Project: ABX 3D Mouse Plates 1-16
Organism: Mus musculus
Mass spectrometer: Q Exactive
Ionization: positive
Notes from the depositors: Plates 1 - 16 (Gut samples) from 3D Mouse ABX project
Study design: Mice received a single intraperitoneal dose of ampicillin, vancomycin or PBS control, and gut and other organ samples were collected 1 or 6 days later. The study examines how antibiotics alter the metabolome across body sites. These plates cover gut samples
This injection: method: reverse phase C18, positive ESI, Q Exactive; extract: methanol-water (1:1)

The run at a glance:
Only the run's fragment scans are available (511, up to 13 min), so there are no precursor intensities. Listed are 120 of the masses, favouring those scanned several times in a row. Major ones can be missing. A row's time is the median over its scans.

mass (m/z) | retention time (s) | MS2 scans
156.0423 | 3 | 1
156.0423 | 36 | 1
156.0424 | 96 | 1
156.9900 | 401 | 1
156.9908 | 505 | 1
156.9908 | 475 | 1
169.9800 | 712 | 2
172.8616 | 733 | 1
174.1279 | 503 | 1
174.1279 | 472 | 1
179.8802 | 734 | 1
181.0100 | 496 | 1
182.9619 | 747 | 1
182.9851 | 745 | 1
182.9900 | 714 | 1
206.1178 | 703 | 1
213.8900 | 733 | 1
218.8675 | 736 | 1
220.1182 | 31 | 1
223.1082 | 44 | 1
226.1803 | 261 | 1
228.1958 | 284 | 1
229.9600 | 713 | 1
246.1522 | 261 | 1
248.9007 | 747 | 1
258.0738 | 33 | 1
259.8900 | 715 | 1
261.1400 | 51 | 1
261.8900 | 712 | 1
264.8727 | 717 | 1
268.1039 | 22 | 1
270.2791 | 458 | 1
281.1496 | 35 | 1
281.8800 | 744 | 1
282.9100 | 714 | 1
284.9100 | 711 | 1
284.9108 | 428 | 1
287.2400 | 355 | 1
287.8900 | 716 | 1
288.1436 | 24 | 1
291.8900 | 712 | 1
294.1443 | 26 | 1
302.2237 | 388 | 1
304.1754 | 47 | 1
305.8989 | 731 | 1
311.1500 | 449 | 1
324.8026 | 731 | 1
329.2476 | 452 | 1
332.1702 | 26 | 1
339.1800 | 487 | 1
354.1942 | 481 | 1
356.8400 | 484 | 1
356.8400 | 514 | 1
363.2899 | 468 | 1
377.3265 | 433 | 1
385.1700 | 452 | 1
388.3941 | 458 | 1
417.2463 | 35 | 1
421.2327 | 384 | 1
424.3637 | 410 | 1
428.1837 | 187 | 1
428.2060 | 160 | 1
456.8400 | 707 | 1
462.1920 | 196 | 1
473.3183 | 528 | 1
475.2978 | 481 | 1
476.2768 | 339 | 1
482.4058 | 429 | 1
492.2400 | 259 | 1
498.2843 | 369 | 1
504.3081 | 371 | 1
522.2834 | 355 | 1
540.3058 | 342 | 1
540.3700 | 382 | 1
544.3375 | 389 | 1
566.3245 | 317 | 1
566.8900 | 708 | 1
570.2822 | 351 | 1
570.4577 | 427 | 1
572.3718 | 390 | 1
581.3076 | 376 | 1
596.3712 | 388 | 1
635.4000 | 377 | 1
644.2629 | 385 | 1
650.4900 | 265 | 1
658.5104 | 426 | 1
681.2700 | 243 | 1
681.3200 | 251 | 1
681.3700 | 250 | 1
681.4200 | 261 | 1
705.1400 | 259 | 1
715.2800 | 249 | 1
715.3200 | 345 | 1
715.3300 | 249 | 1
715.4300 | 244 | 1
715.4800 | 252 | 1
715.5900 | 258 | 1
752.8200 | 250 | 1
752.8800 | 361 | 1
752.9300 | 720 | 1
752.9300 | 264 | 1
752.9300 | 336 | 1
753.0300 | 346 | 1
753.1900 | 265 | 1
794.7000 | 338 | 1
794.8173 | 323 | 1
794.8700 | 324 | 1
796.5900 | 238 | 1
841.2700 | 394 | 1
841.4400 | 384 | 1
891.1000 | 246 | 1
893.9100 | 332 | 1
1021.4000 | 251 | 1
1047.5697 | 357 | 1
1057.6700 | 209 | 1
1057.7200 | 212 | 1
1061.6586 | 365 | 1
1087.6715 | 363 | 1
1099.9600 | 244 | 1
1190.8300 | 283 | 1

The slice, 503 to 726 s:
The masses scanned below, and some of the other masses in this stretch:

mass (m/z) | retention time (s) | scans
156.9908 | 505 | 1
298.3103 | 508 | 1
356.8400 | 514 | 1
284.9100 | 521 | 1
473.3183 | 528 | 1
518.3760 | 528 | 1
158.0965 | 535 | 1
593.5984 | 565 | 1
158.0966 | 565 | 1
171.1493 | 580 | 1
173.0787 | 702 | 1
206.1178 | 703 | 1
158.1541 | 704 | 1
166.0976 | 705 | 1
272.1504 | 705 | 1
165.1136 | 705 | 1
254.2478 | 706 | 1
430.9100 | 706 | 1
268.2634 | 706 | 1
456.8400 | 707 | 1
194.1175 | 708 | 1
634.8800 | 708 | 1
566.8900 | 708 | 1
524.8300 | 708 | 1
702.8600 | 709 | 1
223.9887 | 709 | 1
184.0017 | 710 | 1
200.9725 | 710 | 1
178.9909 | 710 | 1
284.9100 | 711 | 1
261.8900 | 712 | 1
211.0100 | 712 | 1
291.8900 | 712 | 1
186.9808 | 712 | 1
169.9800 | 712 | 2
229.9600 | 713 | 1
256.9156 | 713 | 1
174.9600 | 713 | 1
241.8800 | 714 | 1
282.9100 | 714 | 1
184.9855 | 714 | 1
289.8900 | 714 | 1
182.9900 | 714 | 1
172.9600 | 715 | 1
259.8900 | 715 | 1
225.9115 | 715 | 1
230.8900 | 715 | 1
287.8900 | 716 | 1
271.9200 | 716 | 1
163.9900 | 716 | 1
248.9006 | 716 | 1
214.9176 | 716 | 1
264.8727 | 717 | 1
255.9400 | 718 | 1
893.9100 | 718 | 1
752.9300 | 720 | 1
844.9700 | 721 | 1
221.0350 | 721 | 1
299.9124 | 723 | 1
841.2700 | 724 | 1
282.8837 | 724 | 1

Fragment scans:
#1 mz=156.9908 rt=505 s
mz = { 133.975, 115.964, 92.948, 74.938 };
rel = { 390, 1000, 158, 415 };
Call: Reads as inorganic or metal-containing ion.

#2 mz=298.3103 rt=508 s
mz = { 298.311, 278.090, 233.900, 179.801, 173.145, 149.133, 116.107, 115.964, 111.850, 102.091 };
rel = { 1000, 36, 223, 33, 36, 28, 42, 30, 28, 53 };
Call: Likely formula C19H39NO ([M+H]+, ion C19H40NO+).

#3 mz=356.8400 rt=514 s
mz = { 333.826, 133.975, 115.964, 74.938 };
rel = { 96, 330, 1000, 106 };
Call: Reads as inorganic or metal-containing ion.

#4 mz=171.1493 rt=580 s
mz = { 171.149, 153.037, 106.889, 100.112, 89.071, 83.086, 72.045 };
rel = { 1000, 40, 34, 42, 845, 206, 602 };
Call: Likely formula C9H18N2O ([M+H]+, ion C9H19N2O+).
Candidates for C9H18N2O [M+H]+, with the chance of each: 3-Cyclohexyl-1,1-dimethylurea, CN(C)C(=O)NC1CCCCC1: 28%; something else: 72%

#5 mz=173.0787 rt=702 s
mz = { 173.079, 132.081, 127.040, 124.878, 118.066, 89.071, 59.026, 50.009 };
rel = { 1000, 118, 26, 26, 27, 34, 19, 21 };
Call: Reads as inorganic or metal-containing ion. A better scan would help confirm this.

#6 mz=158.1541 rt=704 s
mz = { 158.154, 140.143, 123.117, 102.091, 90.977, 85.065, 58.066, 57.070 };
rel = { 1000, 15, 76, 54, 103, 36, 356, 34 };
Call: Losses from the precursor: H2O + NH3 to 123.117, C4H8 to 102.091. [M+H]+ of C9H19NO, probably 2,2,6,6-Tetramethyl-4-piperidinol, CC1(C)CC(O)CC(C)(C)N1.
Candidates for C9H19NO [M+H]+, with the chance of each: 2,2,6,6-Tetramethyl-4-piperidinol, CC1(C)CC(O)CC(C)(C)N1: 76%; something else: 24%

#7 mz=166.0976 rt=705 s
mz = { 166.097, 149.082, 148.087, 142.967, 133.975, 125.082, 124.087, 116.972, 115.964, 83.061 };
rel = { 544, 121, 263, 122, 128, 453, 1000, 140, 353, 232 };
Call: Losses from the precursor: H2O to 148.087, C2H2O to 124.087. Likely formula C8H11N3O ([M+H]+, ion C8H12N3O+).
Candidates for C8H11N3O [M+H]+, with the chance of each: 1-(4,6-dimethyl-1,3,5-triazin-2-yl)propan-2-one, CC(=O)Cc1nc(C)nc(C)n1: 9%; N-(4,6-dimethylpyrimidin-2-yl)acetamide, CC(=O)Nc1nc(C)cc(C)n1: 5%; something else: 86%

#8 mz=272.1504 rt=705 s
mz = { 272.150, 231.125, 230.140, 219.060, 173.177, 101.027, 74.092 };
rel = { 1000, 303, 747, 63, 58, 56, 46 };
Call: Losses from the precursor: C2H2O to 230.140. Tentative composition C14H18N5O+. A better scan would help confirm this.

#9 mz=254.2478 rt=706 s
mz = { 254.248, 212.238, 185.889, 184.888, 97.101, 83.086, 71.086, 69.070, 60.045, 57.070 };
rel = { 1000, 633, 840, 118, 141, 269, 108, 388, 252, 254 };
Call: Losses from the precursor: C2H2O to 212.238. Ion formula C16H32NO+; adduct and structure open.
Candidates, with the chance of each: N-[(Z)-tetradec-9-enyl]acetamide, CCCCC=CCCCCCCCCNC(C)=O as [M+H]+: 18%; N-(3-hydroxytetradecan-2-yl)acetamide, CCCCCCCCCCCC(O)C(C)NC(C)=O as [M+H-H2O]+: 11%; something else: 71%

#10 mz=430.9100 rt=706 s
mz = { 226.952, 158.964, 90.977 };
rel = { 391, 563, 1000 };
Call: Reads as salt cluster ion.

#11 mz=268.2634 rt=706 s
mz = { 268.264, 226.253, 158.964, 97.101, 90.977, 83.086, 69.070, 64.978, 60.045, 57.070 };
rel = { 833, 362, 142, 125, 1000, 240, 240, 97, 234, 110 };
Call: Losses from the precursor: C2H2O to 226.253. Tentative composition C17H34NO+. A better scan would help confirm this.
Candidates for C17H33NO [M+H]+, with the chance of each: N-[(E)-pentadec-2-enyl]acetamide, CCCCCCCCCCCCC=CCNC(C)=O: 27%; something else: 73%

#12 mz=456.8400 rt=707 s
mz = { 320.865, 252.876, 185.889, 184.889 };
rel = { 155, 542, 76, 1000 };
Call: Reads as inorganic or metal-containing ion.

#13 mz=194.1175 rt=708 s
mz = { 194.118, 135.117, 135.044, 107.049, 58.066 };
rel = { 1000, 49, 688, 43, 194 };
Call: Losses from the precursor: C3H9N to 135.044. [M]+ of C11H16NO2; best candidate, uncertain: (4-carboxyphenyl)methyl-trimethylazanium, C[N+](C)(C)Cc1ccc(C(=O)O)cc1.
Candidates for C11H16NO2 [M]+, with the chance of each: (4-carboxyphenyl)methyl-trimethylazanium, C[N+](C)(C)Cc1ccc(C(=O)O)cc1: 58%; (3-carboxyphenyl)methyl-trimethylazanium, C[N+](C)(C)Cc1cccc(C(=O)O)c1: 6%; something else: 36%

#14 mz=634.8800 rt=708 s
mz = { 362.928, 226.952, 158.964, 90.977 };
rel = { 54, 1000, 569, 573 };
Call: Reads as salt cluster ion.

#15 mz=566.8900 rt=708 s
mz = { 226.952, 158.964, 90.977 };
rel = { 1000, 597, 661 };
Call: Reads as salt cluster ion.

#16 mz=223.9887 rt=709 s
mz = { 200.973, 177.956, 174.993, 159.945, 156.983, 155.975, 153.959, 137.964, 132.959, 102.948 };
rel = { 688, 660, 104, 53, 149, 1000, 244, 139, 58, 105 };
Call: Reads as inorganic or metal-containing ion.

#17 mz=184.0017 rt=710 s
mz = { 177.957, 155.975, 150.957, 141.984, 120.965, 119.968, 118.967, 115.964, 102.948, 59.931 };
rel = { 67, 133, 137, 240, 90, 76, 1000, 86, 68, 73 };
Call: Reads as inorganic or metal-containing ion.

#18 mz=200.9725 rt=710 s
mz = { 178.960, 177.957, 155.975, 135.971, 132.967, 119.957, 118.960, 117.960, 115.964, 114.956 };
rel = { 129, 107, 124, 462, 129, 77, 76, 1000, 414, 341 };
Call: Reads as inorganic or metal-containing ion.

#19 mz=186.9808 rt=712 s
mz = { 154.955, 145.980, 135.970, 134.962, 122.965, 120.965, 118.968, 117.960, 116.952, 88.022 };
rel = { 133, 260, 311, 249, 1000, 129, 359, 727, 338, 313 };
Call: Reads as inorganic or metal-containing ion.

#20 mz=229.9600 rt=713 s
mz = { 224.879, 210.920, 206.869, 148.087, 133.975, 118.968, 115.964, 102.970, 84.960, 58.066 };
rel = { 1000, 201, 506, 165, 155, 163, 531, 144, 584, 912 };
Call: Reads as inorganic or metal-containing ion.

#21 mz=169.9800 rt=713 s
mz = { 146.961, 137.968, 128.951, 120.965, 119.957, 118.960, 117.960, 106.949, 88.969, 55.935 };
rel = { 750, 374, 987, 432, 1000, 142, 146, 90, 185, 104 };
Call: Reads as inorganic or metal-containing ion.

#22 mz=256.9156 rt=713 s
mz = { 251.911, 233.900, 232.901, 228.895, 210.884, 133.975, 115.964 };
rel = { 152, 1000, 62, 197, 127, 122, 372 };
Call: Reads as inorganic or metal-containing ion.

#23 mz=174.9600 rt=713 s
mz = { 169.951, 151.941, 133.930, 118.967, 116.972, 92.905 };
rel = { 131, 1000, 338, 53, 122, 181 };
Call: Reads as inorganic or metal-containing ion.

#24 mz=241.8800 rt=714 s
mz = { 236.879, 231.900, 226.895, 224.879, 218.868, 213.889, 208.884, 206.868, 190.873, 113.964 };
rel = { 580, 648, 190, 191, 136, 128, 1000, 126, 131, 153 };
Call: Reads as inorganic or metal-containing ion.

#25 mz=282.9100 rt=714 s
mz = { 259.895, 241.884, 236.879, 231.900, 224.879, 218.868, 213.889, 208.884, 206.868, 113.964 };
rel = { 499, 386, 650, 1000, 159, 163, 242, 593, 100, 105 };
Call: Reads as inorganic or metal-containing ion.

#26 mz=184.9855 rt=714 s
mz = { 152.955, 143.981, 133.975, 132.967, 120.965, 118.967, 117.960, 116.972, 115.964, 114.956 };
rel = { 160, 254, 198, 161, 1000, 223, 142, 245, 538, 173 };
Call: Reads as inorganic or metal-containing ion.

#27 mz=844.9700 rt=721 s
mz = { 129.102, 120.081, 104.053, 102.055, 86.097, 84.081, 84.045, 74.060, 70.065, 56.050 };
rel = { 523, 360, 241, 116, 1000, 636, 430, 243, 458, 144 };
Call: Fragments with one fitting formula: 120.081 C8H10N+, 86.097 C5H12N+, 84.081 C5H10N+, 84.045 C4H6NO+, 70.065 C4H8N+. Possible markers: 120.081 (phenylalanine immonium), 86.097 (leucine or isoleucine immonium), 84.081 (lysine or pipecolate immonium). No formula scored well. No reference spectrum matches.

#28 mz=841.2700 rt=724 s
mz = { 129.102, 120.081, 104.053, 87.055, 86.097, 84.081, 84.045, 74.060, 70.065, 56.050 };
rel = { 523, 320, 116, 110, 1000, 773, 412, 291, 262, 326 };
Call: Fragments with one fitting formula: 129.102 C6H13N2O+, 86.097 C5H12N+, 84.081 C5H10N+, 84.045 C4H6NO+, 56.050 C3H6N+. Possible markers: 86.097 (leucine or isoleucine immonium), 84.081 (lysine or pipecolate immonium), 84.045 (glutamate or glutamine fragment). No formula scored well. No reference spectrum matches.

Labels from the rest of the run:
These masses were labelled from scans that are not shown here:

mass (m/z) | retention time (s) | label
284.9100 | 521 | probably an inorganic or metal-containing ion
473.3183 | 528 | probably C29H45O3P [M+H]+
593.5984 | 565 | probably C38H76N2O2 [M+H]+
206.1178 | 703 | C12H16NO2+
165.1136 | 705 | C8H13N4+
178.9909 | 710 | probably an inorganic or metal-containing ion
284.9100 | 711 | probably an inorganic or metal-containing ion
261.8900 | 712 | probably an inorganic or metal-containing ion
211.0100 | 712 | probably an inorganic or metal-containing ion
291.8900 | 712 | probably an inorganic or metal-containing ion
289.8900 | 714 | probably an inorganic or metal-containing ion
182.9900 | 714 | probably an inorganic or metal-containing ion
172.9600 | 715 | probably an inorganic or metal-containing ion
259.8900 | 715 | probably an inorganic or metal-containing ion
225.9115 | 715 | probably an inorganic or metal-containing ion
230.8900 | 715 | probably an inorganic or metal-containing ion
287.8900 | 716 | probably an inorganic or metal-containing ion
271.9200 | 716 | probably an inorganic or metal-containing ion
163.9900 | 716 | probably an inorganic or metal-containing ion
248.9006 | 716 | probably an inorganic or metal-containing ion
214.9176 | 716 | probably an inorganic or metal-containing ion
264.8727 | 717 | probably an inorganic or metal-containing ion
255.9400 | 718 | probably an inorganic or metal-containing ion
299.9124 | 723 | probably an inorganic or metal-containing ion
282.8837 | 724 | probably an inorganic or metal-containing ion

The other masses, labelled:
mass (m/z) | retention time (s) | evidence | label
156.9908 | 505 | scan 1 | probably an inorganic or metal-containing ion
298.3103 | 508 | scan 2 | probably C19H39NO [M+H]+
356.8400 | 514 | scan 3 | probably an inorganic or metal-containing ion
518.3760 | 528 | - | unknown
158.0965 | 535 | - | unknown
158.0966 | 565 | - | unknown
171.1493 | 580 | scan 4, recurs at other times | probably C9H18N2O [M+H]+ (perhaps background, or a peak's tail)
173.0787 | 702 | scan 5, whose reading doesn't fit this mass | unknown
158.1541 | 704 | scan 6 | likely 2,2,6,6-Tetramethyl-4-piperidinol, C9H19NO [M+H]+, usually a lab contaminant
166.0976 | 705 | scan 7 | probably C8H11N3O [M+H]+
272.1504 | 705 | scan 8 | tentatively C14H18N5O+
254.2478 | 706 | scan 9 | C16H32NO+
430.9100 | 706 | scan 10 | probably a salt cluster ion
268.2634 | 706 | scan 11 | tentatively C17H34NO+
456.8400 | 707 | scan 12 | probably an inorganic or metal-containing ion
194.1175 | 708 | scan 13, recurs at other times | tentatively (4-carboxyphenyl)methyl-trimethylazanium, C11H16NO2 [M]+, usually a lab contaminant (perhaps background, or a peak's tail)
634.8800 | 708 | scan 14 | probably a salt cluster ion
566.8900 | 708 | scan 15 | probably a salt cluster ion
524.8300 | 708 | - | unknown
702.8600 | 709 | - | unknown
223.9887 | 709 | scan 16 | probably an inorganic or metal-containing ion
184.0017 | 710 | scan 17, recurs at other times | probably an inorganic or metal-containing ion (perhaps background, or a peak's tail)
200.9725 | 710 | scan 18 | probably an inorganic or metal-containing ion
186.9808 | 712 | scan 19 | probably an inorganic or metal-containing ion
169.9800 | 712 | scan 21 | probably an inorganic or metal-containing ion
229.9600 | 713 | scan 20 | probably an inorganic or metal-containing ion
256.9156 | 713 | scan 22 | probably an inorganic or metal-containing ion
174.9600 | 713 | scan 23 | probably an inorganic or metal-containing ion
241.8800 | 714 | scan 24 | probably an inorganic or metal-containing ion
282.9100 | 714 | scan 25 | probably an inorganic or metal-containing ion
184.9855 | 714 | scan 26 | probably an inorganic or metal-containing ion
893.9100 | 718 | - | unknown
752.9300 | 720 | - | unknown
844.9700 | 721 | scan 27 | unknown
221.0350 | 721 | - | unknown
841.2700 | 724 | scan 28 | unknown